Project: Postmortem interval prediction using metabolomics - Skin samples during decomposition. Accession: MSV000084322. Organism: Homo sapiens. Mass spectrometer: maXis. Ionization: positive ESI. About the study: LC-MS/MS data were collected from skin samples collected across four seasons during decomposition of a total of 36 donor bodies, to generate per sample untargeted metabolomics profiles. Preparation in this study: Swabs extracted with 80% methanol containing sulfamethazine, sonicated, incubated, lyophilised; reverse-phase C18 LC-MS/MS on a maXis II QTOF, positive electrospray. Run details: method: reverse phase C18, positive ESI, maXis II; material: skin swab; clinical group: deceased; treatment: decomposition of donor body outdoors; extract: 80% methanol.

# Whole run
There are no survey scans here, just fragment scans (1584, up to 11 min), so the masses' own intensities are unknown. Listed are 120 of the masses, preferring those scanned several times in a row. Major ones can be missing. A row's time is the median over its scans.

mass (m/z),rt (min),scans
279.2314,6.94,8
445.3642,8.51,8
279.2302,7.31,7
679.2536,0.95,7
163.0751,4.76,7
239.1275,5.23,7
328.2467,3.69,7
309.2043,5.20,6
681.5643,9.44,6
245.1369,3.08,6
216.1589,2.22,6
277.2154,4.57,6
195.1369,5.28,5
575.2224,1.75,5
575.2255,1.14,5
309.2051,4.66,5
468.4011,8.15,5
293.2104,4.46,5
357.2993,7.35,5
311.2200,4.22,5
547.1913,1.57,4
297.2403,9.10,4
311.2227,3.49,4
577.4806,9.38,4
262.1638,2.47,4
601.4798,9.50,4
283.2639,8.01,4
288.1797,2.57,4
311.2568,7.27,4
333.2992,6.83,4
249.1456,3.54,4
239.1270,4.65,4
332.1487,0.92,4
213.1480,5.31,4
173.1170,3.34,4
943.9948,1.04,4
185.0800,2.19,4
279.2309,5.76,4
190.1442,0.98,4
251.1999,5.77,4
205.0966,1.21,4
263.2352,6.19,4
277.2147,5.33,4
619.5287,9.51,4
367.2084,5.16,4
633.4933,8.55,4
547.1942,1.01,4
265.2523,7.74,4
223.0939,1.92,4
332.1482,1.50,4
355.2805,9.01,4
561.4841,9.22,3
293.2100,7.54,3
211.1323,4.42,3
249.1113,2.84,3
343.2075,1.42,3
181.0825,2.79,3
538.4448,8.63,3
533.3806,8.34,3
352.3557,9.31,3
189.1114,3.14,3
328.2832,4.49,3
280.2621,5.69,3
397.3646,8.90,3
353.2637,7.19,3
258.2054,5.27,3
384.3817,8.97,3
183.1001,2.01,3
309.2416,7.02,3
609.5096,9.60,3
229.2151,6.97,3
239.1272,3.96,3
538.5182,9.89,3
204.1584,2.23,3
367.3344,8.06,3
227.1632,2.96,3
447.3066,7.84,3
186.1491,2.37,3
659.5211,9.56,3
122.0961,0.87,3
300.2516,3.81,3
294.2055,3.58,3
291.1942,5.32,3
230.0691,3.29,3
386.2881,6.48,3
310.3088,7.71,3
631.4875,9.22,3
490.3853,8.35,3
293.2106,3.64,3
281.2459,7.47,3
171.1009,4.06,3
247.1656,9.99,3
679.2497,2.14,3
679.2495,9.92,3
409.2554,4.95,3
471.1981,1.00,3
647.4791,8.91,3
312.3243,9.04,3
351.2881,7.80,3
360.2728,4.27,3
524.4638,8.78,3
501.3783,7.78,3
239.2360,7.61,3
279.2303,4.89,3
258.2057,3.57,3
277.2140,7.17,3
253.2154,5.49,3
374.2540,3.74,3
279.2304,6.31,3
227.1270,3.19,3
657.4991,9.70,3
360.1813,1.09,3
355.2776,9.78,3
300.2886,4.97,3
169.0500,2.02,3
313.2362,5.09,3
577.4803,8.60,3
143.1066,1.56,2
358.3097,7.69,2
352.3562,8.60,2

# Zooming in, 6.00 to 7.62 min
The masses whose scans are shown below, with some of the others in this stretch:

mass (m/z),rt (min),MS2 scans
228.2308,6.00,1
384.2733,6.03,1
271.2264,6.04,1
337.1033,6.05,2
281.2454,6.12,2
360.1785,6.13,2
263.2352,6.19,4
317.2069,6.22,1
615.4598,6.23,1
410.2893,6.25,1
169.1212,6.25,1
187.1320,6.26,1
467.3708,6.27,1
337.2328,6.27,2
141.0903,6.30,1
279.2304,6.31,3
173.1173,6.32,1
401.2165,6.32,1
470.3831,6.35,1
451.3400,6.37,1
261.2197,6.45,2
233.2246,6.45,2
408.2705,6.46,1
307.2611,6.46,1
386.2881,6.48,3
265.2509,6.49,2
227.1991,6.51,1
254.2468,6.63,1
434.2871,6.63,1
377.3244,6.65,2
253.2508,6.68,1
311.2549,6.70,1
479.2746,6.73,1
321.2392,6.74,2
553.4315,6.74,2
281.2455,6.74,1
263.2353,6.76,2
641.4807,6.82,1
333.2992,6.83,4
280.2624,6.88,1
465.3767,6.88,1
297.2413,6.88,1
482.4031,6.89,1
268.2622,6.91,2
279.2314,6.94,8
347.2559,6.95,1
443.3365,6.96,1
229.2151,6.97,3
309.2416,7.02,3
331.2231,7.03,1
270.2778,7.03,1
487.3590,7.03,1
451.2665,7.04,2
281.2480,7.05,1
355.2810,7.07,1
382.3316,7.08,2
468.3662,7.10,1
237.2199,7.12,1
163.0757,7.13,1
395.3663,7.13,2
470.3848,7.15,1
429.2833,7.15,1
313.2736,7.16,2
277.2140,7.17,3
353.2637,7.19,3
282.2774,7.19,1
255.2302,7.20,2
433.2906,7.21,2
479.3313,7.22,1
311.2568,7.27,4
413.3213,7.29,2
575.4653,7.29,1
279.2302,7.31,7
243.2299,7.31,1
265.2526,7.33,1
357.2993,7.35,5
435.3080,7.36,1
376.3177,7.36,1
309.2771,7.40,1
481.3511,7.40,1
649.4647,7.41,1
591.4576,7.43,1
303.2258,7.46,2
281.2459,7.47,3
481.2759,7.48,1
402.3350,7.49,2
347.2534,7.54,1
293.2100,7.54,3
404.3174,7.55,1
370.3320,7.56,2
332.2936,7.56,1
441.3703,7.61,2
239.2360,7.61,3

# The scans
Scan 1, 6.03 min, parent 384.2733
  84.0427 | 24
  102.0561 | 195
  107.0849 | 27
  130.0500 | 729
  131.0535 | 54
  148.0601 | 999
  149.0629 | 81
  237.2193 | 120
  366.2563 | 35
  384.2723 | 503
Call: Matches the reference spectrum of FA 16:1 amide of glutamic acid: C21H37NO5, ion [M+H]+. Compound class: N-acyl amide.
Peak formulas, by exact mass:
  84.0427 = C4H6NO+
  102.0561 = C4H8NO2+
  107.0849 = C8H11+
  130.0500 = C5H8NO3+
  148.0601 = C5H10NO4+
  237.2193 = C16H29O+
  384.2723 = C21H38NO5+ precursor

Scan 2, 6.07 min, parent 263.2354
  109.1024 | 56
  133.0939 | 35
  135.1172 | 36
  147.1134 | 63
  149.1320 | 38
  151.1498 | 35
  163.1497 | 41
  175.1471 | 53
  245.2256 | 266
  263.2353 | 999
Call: The ion is C18H31O+.
Peak formulas, by exact mass:
  109.1024 = C8H13+
  135.1172 = C10H15+
  149.1320 = C11H17+
  151.1498 = C11H19+
  163.1497 = C12H19+
  175.1471 = C13H19+ (C5H12O lost)
  245.2256 = C18H29+ (H2O lost)
  263.2353 = C18H31O+ precursor

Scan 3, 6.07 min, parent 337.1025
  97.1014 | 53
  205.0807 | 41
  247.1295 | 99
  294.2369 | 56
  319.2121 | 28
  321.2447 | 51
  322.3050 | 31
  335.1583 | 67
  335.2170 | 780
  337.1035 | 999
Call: Tentative composition C18H18NaO5+. Another ion of the same compound would help confirm this.

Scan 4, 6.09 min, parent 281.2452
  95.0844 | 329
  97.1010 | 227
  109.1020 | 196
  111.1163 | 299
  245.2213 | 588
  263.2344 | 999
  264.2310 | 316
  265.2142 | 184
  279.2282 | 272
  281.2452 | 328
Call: The ion is C18H33O2+.
Peak formulas, by exact mass:
  95.0844 = C7H11+
  97.1010 = C7H13+
  109.1020 = C8H13+
  111.1163 = C8H15+
  263.2344 = C18H31O+ (H2O lost)
  265.2142 = C17H29O2+ (CH4 lost)
  281.2452 = C18H33O2+ precursor

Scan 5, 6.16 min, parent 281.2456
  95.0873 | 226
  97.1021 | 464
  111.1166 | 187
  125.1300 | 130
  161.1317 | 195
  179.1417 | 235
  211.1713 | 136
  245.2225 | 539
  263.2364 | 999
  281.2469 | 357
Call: The ion is C18H33O2+. Class: Fatty Acyls.
Peak formulas, by exact mass:
  95.0873 = C7H11+
  97.1021 = C7H13+
  111.1166 = C8H15+
  179.1417 = C12H19O+
  211.1713 = C13H23O2+ (C5H10 lost)
  263.2364 = C18H31O+ (H2O lost)
  281.2469 = C18H33O2+ precursor

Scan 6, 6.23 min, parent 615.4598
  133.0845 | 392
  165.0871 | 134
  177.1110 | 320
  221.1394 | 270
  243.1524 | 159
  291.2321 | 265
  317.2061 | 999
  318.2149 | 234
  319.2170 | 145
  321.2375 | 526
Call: Tentative composition C36H64NaO6+. A better scan would help confirm this.
Peak formulas, by exact mass:
  165.0871 = C8H14NaO2+
  317.2061 = C18H30NaO3+
  321.2375 = C18H34NaO3+

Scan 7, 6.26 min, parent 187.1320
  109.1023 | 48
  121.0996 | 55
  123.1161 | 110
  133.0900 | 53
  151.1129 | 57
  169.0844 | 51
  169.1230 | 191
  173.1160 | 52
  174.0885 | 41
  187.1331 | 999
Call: The ion is C10H19O3+.
Peak formulas, by exact mass:
  109.1023 = C8H13+ (C2H6O3 lost)
  121.0996 = C9H13+
  123.1161 = C9H15+ (CH2O2 + H2O lost)
  151.1129 = C10H15O+ (2 H2O lost)
  169.1230 = C10H17O2+ (H2O lost)
  173.1160 = C9H17O3+ (CH2 lost)
  187.1331 = C10H19O3+ precursor
Candidates for C10H18O3 [M+H]+, with the chance of each:
  9% 5-hydroxy-4-methyl-6-(2-methylpropyl)oxan-2-one, CC(C)CC1OC(=O)CC(C)C1O
  5% 3-butyl-6-hydroxyoxepan-2-one, CCCCC1CCC(O)COC1=O
  86% not listed

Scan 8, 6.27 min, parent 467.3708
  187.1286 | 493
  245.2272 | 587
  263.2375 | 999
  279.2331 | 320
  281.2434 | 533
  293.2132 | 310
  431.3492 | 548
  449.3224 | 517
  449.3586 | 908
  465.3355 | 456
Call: Tentative composition C28H51O5+. Some main peaks are unassigned, so the spectrum may be mixed.

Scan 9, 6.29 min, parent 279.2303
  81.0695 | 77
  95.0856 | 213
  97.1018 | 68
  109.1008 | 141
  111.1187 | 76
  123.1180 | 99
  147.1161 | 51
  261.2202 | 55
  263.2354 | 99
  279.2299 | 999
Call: The ion is C18H31O2+.
Peak formulas, by exact mass:
  81.0695 = C6H9+
  95.0856 = C7H11+
  97.1018 = C7H13+
  109.1008 = C8H13+
  123.1180 = C9H15+
  147.1161 = C11H15+
  261.2202 = C18H29O+ (H2O lost)
  279.2299 = C18H31O2+ precursor

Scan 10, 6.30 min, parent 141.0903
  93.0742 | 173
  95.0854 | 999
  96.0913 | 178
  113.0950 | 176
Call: Ion C8H13O2+, likely [M+H]+ of C8H12O2; structure open.
Peak formulas, by exact mass:
  95.0854 = C7H11+ (CH2O2 lost)
  113.0950 = C7H13O+ (CO lost)

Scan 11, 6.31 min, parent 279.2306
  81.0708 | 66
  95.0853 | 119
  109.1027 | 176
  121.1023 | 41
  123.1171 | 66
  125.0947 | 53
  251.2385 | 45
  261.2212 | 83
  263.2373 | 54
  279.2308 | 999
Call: The ion is C18H31O2+.
Peak formulas, by exact mass:
  81.0708 = C6H9+
  95.0853 = C7H11+
  109.1027 = C8H13+
  121.1023 = C9H13+
  123.1171 = C9H15+
  125.0947 = C8H13O+
  251.2385 = C17H31O+ (CO lost)
  261.2212 = C18H29O+ (H2O lost)
  279.2308 = C18H31O2+ precursor

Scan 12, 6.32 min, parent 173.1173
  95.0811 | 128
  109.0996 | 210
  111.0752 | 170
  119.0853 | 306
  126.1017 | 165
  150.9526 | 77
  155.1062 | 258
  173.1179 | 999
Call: Ion C9H17O3+, likely [M+H]+ of C9H16O3; structure open.
Peak formulas, by exact mass:
  109.0996 = C8H13+ (CH2O2 + H2O lost)
  119.0853 = C9H11+ (3 H2O lost)
  155.1062 = C9H15O2+ (H2O lost)
  173.1179 = C9H17O3+ precursor

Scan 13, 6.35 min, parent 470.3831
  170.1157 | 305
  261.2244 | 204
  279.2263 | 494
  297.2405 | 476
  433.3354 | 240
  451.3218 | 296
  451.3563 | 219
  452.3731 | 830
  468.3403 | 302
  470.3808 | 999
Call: Tentative composition C27H52NO5+.

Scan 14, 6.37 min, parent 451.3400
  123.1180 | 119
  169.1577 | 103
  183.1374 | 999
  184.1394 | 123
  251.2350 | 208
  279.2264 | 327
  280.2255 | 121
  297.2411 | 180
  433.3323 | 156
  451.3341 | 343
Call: Tentative composition C27H47O5+.
Peak formulas, by exact mass:
  123.1180 = C9H15+
  169.1577 = C11H21O+
  183.1374 = C11H19O2+
  251.2350 = C17H31O+
  297.2411 = C18H33O3+
  433.3323 = C27H45O4+ (H2O lost)

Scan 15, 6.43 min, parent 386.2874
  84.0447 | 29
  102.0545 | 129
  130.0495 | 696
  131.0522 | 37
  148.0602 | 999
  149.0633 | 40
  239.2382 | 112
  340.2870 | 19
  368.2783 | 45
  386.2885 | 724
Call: [M+H]+ of C21H39NO5; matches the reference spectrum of CCCCCCCCCCCCCCCC(=O)NC(CCC(=O)O)C(=O)O. Branching and double-bond position are not determined by this spectrum.
Peak formulas, by exact mass:
  84.0447 = C4H6NO+
  102.0545 = C4H8NO2+
  130.0495 = C5H8NO3+
  148.0602 = C5H10NO4+
  239.2382 = C16H31O+

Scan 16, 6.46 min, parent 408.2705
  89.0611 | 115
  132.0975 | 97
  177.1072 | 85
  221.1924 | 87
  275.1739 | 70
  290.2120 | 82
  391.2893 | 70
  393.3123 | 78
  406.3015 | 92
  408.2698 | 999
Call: Comes out with scan 15, and together they fit one molecule, C21H39NO5, as [M+H]+ there and [M+Na]+ here. The ion is then C21H39NNaO5+.

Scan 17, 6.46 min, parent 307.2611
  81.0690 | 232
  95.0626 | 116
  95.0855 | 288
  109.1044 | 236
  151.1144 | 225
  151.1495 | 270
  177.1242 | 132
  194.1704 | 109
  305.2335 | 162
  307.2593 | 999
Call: By mass alone: 151.1495 C11H19+.

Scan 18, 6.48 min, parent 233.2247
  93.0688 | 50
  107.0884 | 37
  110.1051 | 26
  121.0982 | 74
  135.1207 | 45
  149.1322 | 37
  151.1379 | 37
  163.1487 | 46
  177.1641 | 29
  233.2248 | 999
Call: The ion is C17H29+. A better scan would help confirm this.

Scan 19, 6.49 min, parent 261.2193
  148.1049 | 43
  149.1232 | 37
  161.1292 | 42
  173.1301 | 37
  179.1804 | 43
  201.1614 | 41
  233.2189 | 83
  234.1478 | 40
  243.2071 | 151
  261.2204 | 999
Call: Tentative composition C18H29O+. A better scan would help confirm this.

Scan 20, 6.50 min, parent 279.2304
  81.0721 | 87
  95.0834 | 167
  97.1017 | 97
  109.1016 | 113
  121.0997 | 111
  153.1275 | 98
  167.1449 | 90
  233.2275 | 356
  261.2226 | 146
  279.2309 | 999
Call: The ion is C18H31O2+.
Peak formulas, by exact mass:
  97.1017 = C7H13+
  109.1016 = C8H13+
  121.0997 = C9H13+
  153.1275 = C10H17O+
  167.1449 = C11H19O+
  233.2275 = C17H29+ (CH2O2 lost)
  261.2226 = C18H29O+ (H2O lost)
  279.2309 = C18H31O2+ precursor

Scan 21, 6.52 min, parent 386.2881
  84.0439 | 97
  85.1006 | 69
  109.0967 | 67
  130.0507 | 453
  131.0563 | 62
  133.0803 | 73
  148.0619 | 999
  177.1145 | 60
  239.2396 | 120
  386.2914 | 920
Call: Ion C21H40NO5+, likely [M+H]+ of C21H39NO5; structure open. Class: Carboxylic acids and derivatives.
Peak formulas, by exact mass:
  84.0439 = C4H6NO+
  85.1006 = C6H13+
  130.0507 = C5H8NO3+
  148.0619 = C5H10NO4+
  239.2396 = C16H31O+
  386.2914 = C21H40NO5+ precursor
Candidates for C21H39NO5 [M+H]+, with the chance of each:
  40% N-Palmitoyl glutamic acid, CCCCCCCCCCCCCCCC(=O)NC(CCC(=O)O)C(=O)O
  60% not listed

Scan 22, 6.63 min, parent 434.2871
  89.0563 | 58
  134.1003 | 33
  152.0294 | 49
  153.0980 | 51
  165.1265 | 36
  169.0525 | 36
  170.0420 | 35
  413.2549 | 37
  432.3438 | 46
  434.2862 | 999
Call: The ion is C23H41NNaO5+. Another ion of the same compound would help confirm this.

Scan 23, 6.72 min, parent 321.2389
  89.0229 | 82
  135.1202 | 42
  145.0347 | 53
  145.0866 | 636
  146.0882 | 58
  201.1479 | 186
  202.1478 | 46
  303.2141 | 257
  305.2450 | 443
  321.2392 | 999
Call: The ion is C18H34NaO3+. Another ion of the same compound would help confirm this.
Peak formulas, by exact mass:
  89.0229 = C3H5O3+
  145.0866 = C7H13O3+
  201.1479 = C11H21O3+
  321.2392 = C18H34NaO3+ precursor

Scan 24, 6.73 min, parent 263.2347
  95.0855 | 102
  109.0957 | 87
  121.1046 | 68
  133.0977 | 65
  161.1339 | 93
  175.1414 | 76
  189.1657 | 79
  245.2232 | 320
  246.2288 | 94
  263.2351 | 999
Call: Tentative composition C18H31O+.

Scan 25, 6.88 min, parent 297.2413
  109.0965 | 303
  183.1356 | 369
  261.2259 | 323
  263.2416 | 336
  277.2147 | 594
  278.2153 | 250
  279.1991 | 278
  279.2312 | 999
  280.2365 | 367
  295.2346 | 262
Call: Tentative composition C18H33O3+. Some main peaks are unassigned, so the spectrum may be mixed.

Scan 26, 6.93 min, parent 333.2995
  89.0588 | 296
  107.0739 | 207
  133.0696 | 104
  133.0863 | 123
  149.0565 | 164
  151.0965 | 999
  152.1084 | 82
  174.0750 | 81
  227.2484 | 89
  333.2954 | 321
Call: Ion C19H41O4+, likely [M+H]+ of C19H40O4; structure open. Class: Organooxygen compounds.
Peak formulas, by exact mass:
  151.0965 = C6H15O4+
Candidates for C19H40O4 [M+H]+, with the chance of each:
  45% 2-[2-(2-tridecoxyethoxy)ethoxy]ethanol, CCCCCCCCCCCCCOCCOCCOCCO
  5% 2-[2-(2-tridecan-6-yloxyethoxy)ethoxy]ethanol, CCCCCCCC(CCCCC)OCCOCCOCCO
  4% 2-[2-[2-(2-pentyloctoxy)ethoxy]ethoxy]ethanol, CCCCCCC(CCCCC)COCCOCCOCCO
  3% 2-[2-(2-tridecan-5-yloxyethoxy)ethoxy]ethanol, CCCCCCCCC(CCCC)OCCOCCOCCO
  43% not listed

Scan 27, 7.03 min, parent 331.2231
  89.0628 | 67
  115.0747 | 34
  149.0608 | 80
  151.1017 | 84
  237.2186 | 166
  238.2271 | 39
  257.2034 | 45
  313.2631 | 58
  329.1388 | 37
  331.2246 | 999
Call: Tentative composition C19H32NaO3+. Another ion of the same compound would help confirm this.

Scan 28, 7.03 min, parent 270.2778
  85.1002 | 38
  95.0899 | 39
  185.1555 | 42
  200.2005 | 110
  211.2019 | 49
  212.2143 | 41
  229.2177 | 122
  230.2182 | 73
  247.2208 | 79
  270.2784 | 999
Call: By mass alone: 85.1002 C6H13+.

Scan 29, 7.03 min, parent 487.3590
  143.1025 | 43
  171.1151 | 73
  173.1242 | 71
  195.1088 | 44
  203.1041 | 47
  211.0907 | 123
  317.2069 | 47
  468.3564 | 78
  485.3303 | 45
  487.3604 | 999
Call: Tentative composition C25H52NaO7+. Another ion of the same compound would help confirm this.

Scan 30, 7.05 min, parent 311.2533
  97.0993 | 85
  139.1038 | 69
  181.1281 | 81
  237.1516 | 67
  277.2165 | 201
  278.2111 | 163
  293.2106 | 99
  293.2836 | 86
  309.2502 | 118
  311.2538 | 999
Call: The ion is C17H36NaO3+. Another ion of the same compound would help confirm this.

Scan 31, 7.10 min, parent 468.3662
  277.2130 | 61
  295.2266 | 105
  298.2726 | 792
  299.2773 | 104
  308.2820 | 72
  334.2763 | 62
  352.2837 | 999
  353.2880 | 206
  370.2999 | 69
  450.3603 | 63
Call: Tentative composition C27H50NO5+.
Peak formulas, by exact mass:
  295.2266 = C18H31O3+
  298.2726 = C18H36NO2+
  334.2763 = C21H36NO2+
  352.2837 = C21H38NO3+
  450.3603 = C27H48NO4+ (H2O lost)

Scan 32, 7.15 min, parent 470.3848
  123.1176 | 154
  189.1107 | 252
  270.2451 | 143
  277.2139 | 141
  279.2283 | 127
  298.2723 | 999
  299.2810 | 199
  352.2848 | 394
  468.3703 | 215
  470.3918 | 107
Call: Ranked ion formulas (unconfirmed): C27H52NO5+ 0.59. If C27H52NO5+: fragments: 352.2848 C21H38NO3+, 298.2723 C18H36NO2+, 270.2451 C16H32NO2+, 189.1107 C9H17O4+, 123.1176 C9H15+.

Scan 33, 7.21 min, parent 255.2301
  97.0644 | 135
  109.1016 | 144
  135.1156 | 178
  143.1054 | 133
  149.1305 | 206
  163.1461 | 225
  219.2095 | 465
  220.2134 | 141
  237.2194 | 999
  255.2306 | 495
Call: The ion is C16H31O2+.
Peak formulas, by exact mass:
  97.0644 = C6H9O+
  109.1016 = C8H13+
  135.1156 = C10H15+
  143.1054 = C8H15O2+
  219.2095 = C16H27+ (2 H2O lost)
  237.2194 = C16H29O+ (H2O lost)
  255.2306 = C16H31O2+ precursor

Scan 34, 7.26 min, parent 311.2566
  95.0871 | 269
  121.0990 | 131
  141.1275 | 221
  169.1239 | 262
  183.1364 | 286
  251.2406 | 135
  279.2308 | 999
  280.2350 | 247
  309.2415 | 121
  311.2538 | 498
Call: The ion is C19H35O3+.
Peak formulas, by exact mass:
  95.0871 = C7H11+
  141.1275 = C9H17O+
  169.1239 = C10H17O2+
  183.1364 = C11H19O2+
  279.2308 = C18H31O2+ (CH4O lost)

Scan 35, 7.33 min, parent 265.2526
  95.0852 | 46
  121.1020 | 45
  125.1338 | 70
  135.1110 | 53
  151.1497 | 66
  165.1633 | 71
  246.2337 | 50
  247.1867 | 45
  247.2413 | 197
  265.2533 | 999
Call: Tentative composition C18H33O+.
Peak formulas, by exact mass:
  95.0852 = C7H11+
  121.1020 = C9H13+
  125.1338 = C9H17+
  151.1497 = C11H19+
  165.1633 = C12H21+
  247.2413 = C18H31+ (H2O lost)
  265.2533 = C18H33O+ precursor

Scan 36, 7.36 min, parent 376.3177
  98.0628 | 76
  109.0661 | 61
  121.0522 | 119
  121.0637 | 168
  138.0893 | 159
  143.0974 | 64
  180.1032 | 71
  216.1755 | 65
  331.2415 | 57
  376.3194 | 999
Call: The ion is C24H42NO2+. A better scan would help confirm this.

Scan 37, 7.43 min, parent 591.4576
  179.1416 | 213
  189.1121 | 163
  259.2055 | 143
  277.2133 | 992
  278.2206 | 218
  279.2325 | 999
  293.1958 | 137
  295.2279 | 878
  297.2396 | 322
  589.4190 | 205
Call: Unassigned.

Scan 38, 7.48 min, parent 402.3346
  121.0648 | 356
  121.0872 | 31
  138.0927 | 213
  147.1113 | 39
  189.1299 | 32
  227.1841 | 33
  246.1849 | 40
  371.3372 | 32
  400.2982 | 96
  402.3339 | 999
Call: Ion C26H44NO2+, likely [M+H]+ of C26H43NO2; structure open. Class: Phenols.
Peak formulas, by exact mass:
  121.0648 = C8H9O+
  138.0927 = C8H12NO+
  246.1849 = C16H24NO+
  402.3339 = C26H44NO2+ precursor

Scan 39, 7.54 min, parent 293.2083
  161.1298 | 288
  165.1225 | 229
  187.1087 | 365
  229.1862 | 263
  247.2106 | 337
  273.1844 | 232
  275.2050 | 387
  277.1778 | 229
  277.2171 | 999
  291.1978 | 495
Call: Tentative composition C18H29O3+. A better scan would help confirm this.

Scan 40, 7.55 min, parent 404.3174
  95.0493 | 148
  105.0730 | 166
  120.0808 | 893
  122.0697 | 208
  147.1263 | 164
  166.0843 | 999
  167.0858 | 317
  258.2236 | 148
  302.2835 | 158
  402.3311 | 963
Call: The ion is C25H42NO3+. A better scan would help confirm this. Some main peaks are unassigned, so the spectrum may be mixed.

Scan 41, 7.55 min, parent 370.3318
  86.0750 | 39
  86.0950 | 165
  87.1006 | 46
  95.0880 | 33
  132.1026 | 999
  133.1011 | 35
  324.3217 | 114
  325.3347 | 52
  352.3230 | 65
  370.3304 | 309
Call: The ion is C22H44NO3+. A better scan would help confirm this.
Peak formulas, by exact mass:
  86.0950 = C5H12N+
  132.1026 = C6H14NO2+
  352.3230 = C22H42NO2+ (H2O lost)
  370.3304 = C22H44NO3+ precursor

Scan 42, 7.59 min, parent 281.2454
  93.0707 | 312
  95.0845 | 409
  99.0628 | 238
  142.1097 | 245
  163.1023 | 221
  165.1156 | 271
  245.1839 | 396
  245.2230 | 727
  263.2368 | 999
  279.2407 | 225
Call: Losses from the precursor: H2O to 263.2368, 2 H2O to 245.2230. By mass alone: 93.0707 C7H9+.

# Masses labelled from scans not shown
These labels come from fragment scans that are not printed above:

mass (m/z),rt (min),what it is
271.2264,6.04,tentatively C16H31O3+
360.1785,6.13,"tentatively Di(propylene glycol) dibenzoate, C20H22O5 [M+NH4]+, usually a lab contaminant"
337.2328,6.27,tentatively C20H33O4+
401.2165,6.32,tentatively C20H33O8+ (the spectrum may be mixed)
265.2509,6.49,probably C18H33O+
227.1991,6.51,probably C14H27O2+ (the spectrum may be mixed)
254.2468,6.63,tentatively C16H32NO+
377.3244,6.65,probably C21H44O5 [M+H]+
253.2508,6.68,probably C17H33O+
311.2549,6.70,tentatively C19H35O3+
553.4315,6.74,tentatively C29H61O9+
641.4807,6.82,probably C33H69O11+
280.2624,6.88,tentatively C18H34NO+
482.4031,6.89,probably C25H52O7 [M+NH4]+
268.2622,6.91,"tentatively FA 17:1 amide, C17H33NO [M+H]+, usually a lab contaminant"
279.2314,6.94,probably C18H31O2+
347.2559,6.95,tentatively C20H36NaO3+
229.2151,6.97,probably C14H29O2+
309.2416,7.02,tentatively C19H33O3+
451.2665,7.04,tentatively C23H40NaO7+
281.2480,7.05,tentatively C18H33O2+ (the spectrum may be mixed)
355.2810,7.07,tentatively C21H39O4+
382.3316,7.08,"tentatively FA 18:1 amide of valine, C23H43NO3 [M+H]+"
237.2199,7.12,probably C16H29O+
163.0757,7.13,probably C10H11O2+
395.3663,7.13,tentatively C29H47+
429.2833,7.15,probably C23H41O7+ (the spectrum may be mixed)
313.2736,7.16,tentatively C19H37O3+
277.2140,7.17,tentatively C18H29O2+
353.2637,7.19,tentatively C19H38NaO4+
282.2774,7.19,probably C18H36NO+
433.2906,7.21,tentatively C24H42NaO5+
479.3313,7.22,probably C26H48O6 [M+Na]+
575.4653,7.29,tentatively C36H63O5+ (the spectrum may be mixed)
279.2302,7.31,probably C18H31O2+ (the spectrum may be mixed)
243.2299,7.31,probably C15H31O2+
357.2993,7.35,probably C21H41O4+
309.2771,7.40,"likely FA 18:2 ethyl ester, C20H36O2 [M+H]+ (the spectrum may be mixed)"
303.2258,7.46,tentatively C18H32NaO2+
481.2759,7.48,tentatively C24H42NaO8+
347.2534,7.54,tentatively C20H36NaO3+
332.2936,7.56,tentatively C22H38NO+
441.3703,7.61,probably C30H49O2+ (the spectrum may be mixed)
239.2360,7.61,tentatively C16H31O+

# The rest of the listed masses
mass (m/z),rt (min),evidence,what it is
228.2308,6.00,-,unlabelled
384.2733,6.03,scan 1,"putatively FA 16:1 amide of glutamic acid, C21H37NO5 [M+H]+"
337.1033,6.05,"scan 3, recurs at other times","tentatively C18H18NaO5+ (perhaps background, or a peak's tail)"
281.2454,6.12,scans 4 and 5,C18H33O2+
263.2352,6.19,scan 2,C18H31O+
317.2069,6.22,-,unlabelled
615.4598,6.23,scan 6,tentatively C36H64NaO6+
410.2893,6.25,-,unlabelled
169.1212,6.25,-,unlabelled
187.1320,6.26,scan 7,C10H19O3+
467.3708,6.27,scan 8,tentatively C28H51O5+ (the spectrum may be mixed)
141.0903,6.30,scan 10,probably C8H12O2 [M+H]+
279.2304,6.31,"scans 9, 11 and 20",C18H31O2+
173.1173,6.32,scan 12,probably C9H16O3 [M+H]+
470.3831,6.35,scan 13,tentatively C27H52NO5+
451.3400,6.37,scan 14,tentatively C27H47O5+
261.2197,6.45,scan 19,tentatively C18H29O+
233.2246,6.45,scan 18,probably C17H29+
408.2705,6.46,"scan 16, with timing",probably [M+Na]+ of the molecule that gives 386.2881 (putatively CCCCCCCCCCCCCCCC(=O)NC(CCC(=O)O)C(=O)O or an isomer)
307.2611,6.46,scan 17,unlabelled
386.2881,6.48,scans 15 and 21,"putatively CCCCCCCCCCCCCCCC(=O)NC(CCC(=O)O)C(=O)O or an isomer, C21H39NO5 [M+H]+"
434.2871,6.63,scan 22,probably C23H41NNaO5+
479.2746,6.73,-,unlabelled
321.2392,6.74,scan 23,probably C18H34NaO3+
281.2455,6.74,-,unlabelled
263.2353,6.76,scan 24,tentatively C18H31O+
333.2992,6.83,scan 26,probably C19H40O4 [M+H]+
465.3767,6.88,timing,probably [M+H]+ of the molecule that gives 482.4031 (C25H52O7)
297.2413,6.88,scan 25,tentatively C18H33O3+ (the spectrum may be mixed)
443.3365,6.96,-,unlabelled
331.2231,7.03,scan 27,tentatively C19H32NaO3+
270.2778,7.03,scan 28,unlabelled
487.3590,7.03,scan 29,tentatively C25H52NaO7+
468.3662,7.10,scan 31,tentatively C27H50NO5+
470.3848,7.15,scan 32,unlabelled
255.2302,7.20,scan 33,C16H31O2+
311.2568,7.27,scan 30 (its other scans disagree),probably C17H36NaO3+
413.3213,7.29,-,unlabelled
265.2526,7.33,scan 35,tentatively C18H33O+
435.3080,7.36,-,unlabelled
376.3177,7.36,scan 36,probably C24H42NO2+
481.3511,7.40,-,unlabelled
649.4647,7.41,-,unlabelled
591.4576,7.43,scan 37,unlabelled
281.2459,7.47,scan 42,unlabelled
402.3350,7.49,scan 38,probably C26H43NO2 [M+H]+
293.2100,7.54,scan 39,tentatively C18H29O3+
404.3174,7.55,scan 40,probably C25H42NO3+ (the spectrum may be mixed)
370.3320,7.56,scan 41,probably C22H44NO3+

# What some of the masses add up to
- At 6.48 min, 2 masses probably come from one molecule, putatively CCCCCCCCCCCCCCCC(=O)NC(CCC(=O)O)C(=O)O or an isomer (C21H39NO5): 386.2881 [M+H]+ and 408.2705 [M+Na]+.
- At 6.89 min, 2 masses probably come from one molecule, C25H52O7: 482.4031 [M+NH4]+ and 465.3767 [M+H]+.